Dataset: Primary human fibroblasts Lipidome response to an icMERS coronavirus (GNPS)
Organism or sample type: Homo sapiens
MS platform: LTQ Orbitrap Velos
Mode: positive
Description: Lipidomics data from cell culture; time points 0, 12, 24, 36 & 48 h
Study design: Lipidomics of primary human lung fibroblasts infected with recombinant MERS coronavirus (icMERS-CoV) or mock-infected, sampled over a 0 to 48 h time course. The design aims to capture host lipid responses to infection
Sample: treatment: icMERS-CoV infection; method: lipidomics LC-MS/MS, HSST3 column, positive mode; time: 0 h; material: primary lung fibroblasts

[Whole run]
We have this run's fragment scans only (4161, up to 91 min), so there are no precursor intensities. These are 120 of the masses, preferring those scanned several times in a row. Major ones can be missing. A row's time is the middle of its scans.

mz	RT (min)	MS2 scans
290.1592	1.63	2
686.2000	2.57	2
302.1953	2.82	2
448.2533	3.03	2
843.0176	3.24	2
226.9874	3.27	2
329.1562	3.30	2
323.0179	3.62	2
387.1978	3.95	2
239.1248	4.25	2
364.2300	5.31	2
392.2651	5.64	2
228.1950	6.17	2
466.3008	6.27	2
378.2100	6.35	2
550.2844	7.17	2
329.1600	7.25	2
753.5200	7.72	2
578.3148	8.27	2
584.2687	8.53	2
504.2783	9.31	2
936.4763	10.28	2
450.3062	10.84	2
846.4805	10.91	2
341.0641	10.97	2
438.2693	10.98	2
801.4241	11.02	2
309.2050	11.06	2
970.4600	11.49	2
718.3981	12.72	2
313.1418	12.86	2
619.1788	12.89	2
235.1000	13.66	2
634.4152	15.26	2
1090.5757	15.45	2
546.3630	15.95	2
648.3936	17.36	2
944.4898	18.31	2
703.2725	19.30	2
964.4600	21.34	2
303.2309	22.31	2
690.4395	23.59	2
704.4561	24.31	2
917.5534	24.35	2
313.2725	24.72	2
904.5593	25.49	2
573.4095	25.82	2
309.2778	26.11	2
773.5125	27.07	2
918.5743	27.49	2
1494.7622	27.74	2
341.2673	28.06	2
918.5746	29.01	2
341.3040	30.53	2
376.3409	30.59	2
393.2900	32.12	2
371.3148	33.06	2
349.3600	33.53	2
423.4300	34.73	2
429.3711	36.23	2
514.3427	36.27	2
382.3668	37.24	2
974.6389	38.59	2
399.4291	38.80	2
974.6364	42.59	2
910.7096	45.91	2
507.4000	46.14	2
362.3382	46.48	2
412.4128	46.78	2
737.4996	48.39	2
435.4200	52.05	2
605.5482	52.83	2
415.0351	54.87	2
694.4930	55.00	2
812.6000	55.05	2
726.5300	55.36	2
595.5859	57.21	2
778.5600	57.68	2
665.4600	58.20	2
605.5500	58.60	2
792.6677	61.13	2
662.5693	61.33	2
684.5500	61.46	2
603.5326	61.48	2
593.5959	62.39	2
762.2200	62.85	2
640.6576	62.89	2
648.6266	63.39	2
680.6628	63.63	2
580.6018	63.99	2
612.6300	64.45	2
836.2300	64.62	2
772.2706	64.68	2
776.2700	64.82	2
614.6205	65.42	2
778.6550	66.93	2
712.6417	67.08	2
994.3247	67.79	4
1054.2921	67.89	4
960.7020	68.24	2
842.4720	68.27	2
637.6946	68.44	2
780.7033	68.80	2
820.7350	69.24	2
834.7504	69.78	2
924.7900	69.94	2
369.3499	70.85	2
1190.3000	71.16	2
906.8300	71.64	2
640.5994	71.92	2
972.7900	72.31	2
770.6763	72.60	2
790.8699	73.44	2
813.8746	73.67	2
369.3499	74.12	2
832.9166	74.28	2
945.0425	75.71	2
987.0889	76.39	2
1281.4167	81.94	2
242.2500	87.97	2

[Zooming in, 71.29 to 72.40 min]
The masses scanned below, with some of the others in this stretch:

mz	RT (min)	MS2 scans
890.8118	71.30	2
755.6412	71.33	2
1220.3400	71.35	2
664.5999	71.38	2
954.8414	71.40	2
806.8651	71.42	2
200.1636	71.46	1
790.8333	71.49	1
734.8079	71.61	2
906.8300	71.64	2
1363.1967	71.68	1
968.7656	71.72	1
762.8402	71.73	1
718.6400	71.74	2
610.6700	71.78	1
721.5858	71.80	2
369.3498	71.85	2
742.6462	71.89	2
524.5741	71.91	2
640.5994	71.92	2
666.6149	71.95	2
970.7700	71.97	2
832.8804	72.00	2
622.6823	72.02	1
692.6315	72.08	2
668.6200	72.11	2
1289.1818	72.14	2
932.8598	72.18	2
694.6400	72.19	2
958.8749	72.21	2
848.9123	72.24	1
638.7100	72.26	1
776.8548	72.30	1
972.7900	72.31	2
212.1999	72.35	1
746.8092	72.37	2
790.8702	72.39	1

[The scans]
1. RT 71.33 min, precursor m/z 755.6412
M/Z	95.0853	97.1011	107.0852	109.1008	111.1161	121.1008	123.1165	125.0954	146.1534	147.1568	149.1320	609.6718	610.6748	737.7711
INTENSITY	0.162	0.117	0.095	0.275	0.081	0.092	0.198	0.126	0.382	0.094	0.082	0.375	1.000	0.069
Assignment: Best ion formula, uncertain: C51H83N2O2+. Another ion of the same compound would help confirm this.

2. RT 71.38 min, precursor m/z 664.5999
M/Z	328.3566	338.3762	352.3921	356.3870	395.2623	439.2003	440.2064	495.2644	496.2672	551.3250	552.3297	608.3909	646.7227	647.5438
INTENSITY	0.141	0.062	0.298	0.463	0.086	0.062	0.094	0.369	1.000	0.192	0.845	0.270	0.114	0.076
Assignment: Best ion formula, uncertain: C45H78NO2+. A better scan would help confirm this.

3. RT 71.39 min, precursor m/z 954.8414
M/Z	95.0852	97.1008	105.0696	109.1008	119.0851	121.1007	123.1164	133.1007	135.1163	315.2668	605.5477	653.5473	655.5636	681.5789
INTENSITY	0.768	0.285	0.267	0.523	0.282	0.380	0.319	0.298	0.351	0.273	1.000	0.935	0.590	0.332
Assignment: Level 3: TG 58:5 | C61H108O6 | [M+NH4]+. Sum composition; the individual chains are not resolved.
Peaks: 95.0852 C7H11+; 97.1008 C7H13+; 105.0696 C8H9+; 109.1008 C8H13+; 119.0851 C9H11+; 121.1007 C9H13+; 123.1164 C9H15+; 133.1007 C10H13+; 135.1163 C10H15+; 315.2668 C22H35O+; 605.5477 C39H73O4+; 653.5473 C43H73O4+; 655.5636 C43H75O4+; 681.5789 C45H77O4+

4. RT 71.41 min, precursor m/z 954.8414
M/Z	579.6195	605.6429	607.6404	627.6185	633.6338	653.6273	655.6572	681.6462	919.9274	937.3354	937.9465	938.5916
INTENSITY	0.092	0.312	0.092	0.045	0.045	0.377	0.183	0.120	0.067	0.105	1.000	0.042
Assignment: Best ion formula, uncertain: C61H112NO6+. Much of the strong signal is not assigned to this ion.

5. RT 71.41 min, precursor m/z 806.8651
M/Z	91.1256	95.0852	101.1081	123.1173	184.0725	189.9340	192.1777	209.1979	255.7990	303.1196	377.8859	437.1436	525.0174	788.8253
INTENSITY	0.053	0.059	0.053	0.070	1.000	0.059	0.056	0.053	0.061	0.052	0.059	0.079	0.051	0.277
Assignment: By mass alone: 123.1173 C9H15+, 95.0852 C7H11+. Formula: undetermined. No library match.

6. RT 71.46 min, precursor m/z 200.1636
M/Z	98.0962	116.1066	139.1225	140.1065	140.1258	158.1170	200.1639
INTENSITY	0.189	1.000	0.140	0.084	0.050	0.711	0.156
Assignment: C11H22NO2+; most likely C11H21NO2 as [M+H]+. No structure assigned. Estimated probability 0.74.
Peaks: 98.0962 C6H12N+; 116.1066 C6H14NO+ loss of C5H8O; 140.1065 C8H14NO+ loss of C3H8O; 158.1170 C8H16NO2+ loss of C3H6; 200.1639 C11H22NO2+ (precursor)

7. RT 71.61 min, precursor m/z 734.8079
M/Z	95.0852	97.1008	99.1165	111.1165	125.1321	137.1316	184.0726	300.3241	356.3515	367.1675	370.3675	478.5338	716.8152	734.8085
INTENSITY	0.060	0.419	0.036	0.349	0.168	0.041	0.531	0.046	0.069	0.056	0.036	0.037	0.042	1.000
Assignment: By mass alone: 137.1316 C10H17+, 125.1321 C9H17+, 111.1165 C8H15+, 99.1165 C7H15+, 97.1008 C7H13+, 95.0852 C7H11+. Formula: undetermined. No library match.

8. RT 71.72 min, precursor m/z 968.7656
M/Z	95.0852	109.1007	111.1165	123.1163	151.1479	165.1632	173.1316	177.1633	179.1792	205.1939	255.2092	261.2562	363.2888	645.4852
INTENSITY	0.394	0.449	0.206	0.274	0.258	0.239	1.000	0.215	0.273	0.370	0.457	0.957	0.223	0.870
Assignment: C63H102NO6+; most likely C63H98O6 as [M+NH4]+. No structure assigned. Estimated probability 0.97. Likely class: Prenol lipids.
Peaks: 95.0852 C7H11+; 109.1007 C8H13+; 111.1165 C8H15+; 123.1163 C9H15+; 151.1479 C11H19+; 165.1632 C12H21+; 173.1316 C13H17+; 177.1633 C13H21+; 179.1792 C13H23+; 205.1939 C15H25+; 255.2092 C19H27+; 261.2562 C19H33+; 363.2888 C23H39O3+; 645.4852 C43H65O4+

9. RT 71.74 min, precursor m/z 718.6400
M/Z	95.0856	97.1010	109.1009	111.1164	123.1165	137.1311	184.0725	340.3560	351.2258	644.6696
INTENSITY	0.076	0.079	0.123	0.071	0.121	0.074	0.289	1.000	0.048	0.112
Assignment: By mass alone: 137.1311 C10H17+, 123.1165 C9H15+, 111.1164 C8H15+, 109.1009 C8H13+, 97.1010 C7H13+, 95.0856 C7H11+. Formula: undetermined. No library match.

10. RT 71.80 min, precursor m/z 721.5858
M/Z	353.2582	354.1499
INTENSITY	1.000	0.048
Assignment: Best ion formula, uncertain: C49H78NaO2+. A better scan would help confirm this. Much of the strong signal is not assigned to this ion.

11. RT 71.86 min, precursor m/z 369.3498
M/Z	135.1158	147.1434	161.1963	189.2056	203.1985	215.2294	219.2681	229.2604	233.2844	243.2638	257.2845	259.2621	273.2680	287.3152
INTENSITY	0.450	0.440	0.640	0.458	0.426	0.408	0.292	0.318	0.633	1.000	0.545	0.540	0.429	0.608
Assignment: Ion formula C27H45+; adduct and structure open. A better scan would help confirm this. Much of the strong signal is not assigned to this ion.

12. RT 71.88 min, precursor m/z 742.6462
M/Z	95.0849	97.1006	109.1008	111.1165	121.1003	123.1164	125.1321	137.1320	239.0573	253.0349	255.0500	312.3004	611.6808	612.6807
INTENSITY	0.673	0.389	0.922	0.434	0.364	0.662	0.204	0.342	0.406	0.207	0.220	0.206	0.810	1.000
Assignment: Best ion formula, uncertain: C51H84NO2+.

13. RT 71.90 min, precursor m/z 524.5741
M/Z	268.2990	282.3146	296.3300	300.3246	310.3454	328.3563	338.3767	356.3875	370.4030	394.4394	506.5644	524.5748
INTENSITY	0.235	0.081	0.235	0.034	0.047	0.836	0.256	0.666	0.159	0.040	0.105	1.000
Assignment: Ion formula C35H74NO+; adduct and structure open. Estimated probability 0.98. Likely class: Organonitrogen compounds.
Peaks: 268.2990 C18H38N+; 282.3146 C19H40N+; 296.3300 C20H42N+; 300.3246 C19H42NO+; 310.3454 C21H44N+; 328.3563 C21H46NO+; 338.3767 C23H48N+; 356.3875 C23H50NO+; 370.4030 C24H52NO+; 394.4394 C27H56N+; 506.5644 C35H72N+ loss of H2O; 524.5748 C35H74NO+ (precursor)

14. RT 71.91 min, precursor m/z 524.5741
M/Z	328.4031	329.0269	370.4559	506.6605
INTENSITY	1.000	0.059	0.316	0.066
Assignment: Ion formula C35H74NO+; adduct and structure open. A better scan would help confirm this.

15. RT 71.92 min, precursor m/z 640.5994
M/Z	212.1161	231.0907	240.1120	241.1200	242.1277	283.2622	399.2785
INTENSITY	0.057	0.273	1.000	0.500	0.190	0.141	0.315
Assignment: Best ion formula, uncertain: C43H78NO2+. A better scan would help confirm this.

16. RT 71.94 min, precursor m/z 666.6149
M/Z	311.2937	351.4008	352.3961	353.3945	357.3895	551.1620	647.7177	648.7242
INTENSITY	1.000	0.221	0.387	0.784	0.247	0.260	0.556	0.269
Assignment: Best ion formula, uncertain: C45H80NO2+. A better scan would help confirm this.

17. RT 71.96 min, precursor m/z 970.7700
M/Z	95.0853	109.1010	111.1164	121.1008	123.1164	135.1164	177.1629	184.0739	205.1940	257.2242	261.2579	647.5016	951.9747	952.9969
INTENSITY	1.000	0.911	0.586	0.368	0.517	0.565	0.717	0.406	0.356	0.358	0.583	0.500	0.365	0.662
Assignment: By mass alone: 135.1164 C10H15+, 123.1164 C9H15+, 121.1008 C9H13+, 111.1164 C8H15+, 109.1010 C8H13+, 95.0853 C7H11+. Formula: undetermined. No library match.

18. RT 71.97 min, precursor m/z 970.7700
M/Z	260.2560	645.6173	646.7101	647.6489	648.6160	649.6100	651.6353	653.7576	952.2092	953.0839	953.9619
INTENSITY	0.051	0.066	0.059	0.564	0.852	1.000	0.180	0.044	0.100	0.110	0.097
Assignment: Best ion formula, uncertain: C63H102NO6+. The selected precursor is its M+2 isotope peak. Estimated probability 0.64.

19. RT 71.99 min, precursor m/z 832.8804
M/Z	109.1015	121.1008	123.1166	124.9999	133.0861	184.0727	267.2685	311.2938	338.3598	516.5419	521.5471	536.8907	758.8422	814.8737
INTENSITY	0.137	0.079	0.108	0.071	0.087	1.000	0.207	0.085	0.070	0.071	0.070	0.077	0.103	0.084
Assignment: By mass alone: 133.0861 C6H13O3+, 123.1166 C9H15+, 121.1008 C9H13+, 109.1015 C8H13+. Formula: undetermined. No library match.

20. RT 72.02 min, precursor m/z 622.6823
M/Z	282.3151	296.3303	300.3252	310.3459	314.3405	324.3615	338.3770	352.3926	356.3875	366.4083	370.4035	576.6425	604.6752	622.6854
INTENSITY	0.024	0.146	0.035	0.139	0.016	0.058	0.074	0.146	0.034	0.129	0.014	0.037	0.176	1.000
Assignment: C42H88NO+; most likely C42H87NO as [M+H]+. No structure assigned. Estimated probability 0.83.
Peaks: 282.3151 C19H40N+; 296.3303 C20H42N+; 300.3252 C19H42NO+; 310.3459 C21H44N+; 314.3405 C20H44NO+; 324.3615 C22H46N+; 338.3770 C23H48N+; 352.3926 C24H50N+; 356.3875 C23H50NO+; 366.4083 C25H52N+; 370.4035 C24H52NO+; 576.6425 C40H82N+ loss of C2H6O; 604.6752 C42H86N+ loss of H2O; 622.6854 C42H88NO+ (precursor)

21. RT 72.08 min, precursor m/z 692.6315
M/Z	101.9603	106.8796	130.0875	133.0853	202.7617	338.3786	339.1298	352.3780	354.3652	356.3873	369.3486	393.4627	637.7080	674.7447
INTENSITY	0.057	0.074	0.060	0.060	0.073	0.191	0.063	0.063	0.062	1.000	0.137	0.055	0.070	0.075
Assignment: Best ion formula, uncertain: C47H82NO2+. Estimated probability 0.76. Likely class: Steroids and steroid derivatives.
Peaks: 338.3786 C23H48N+; 356.3873 C23H50NO+; 369.3486 C27H45+

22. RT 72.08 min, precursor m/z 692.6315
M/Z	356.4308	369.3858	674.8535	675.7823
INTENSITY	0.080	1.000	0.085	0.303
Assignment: Best ion formula, uncertain: C47H82NO2+. Much of the strong signal is not assigned to this ion.

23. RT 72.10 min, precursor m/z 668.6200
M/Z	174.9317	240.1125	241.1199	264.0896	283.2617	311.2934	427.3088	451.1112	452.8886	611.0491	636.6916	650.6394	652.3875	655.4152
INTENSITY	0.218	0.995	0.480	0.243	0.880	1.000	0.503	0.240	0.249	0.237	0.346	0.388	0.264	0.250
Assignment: Best ion formula, uncertain: C41H82NO5+. A better scan would help confirm this.

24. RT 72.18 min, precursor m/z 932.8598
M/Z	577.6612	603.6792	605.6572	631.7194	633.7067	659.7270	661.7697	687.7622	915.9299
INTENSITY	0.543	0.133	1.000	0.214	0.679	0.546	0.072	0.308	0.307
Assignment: Ion formula C59H114NO6+; adduct and structure open. Estimated probability 0.94. Likely class: Glycerolipids.
Peaks: 577.6612 C41H85+; 603.6792 C43H87+; 605.6572 C42H85O+

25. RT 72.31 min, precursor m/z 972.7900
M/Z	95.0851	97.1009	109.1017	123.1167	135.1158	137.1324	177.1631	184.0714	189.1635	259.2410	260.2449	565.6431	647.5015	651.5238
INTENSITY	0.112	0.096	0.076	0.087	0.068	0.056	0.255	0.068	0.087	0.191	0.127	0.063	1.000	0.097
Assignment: By mass alone: 137.1324 C10H17+, 135.1158 C10H15+, 123.1167 C9H15+, 109.1017 C8H13+, 97.1009 C7H13+, 95.0851 C7H11+. Formula: undetermined. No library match.

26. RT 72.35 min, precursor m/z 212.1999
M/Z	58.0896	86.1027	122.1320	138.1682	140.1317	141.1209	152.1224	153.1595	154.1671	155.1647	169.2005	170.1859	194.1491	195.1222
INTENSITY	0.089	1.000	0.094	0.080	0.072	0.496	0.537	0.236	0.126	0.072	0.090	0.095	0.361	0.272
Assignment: Best ion formula, uncertain: C13H26NO+. Much of the strong signal is not assigned to this ion.

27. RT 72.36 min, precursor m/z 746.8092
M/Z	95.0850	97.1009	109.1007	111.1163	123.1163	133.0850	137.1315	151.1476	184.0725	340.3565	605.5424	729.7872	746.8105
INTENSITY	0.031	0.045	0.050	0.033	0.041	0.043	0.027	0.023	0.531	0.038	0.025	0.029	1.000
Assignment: By mass alone: 123.1163 C9H15+, 111.1163 C8H15+, 109.1007 C8H13+, 97.1009 C7H13+, 95.0850 C7H11+. Formula: undetermined. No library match.

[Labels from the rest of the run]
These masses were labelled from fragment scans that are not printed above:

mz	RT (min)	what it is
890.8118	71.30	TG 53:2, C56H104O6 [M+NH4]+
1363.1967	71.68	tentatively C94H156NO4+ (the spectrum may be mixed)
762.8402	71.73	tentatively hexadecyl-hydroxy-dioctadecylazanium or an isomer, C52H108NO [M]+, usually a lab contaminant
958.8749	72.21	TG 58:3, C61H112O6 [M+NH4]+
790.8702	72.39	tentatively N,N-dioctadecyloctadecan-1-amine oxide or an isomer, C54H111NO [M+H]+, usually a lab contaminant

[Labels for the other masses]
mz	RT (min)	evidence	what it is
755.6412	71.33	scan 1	tentatively C51H83N2O2+
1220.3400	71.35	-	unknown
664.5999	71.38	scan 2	tentatively C45H78NO2+
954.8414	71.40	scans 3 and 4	TG 58:5, C61H108O6 [M+NH4]+
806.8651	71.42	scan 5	unknown
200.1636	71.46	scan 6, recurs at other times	probably C11H21NO2 [M+H]+ (perhaps background, or a peak's tail)
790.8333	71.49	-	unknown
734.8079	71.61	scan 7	unknown
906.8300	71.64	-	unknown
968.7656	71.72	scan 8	probably C63H98O6 [M+NH4]+
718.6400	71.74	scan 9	unknown
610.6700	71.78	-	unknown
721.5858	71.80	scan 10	tentatively C49H78NaO2+ (the spectrum may be mixed)
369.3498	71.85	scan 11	probably C27H45+ (the spectrum may be mixed)
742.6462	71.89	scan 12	tentatively C51H84NO2+
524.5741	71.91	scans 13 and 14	C35H74NO+
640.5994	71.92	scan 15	tentatively C43H78NO2+
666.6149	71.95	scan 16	tentatively C45H80NO2+
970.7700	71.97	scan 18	perhaps an isotope peak of C63H102NO6+
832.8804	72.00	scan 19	unknown
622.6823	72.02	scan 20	probably C42H87NO [M+H]+
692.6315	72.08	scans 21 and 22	tentatively C47H82NO2+
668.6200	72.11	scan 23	tentatively C41H82NO5+
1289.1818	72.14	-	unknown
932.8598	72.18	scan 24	C59H114NO6+
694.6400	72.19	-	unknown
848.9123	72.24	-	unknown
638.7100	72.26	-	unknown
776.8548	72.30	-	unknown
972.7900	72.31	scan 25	unknown
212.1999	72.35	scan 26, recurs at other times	tentatively C13H26NO+ (the spectrum may be mixed) (perhaps background, or a peak's tail)
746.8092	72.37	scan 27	unknown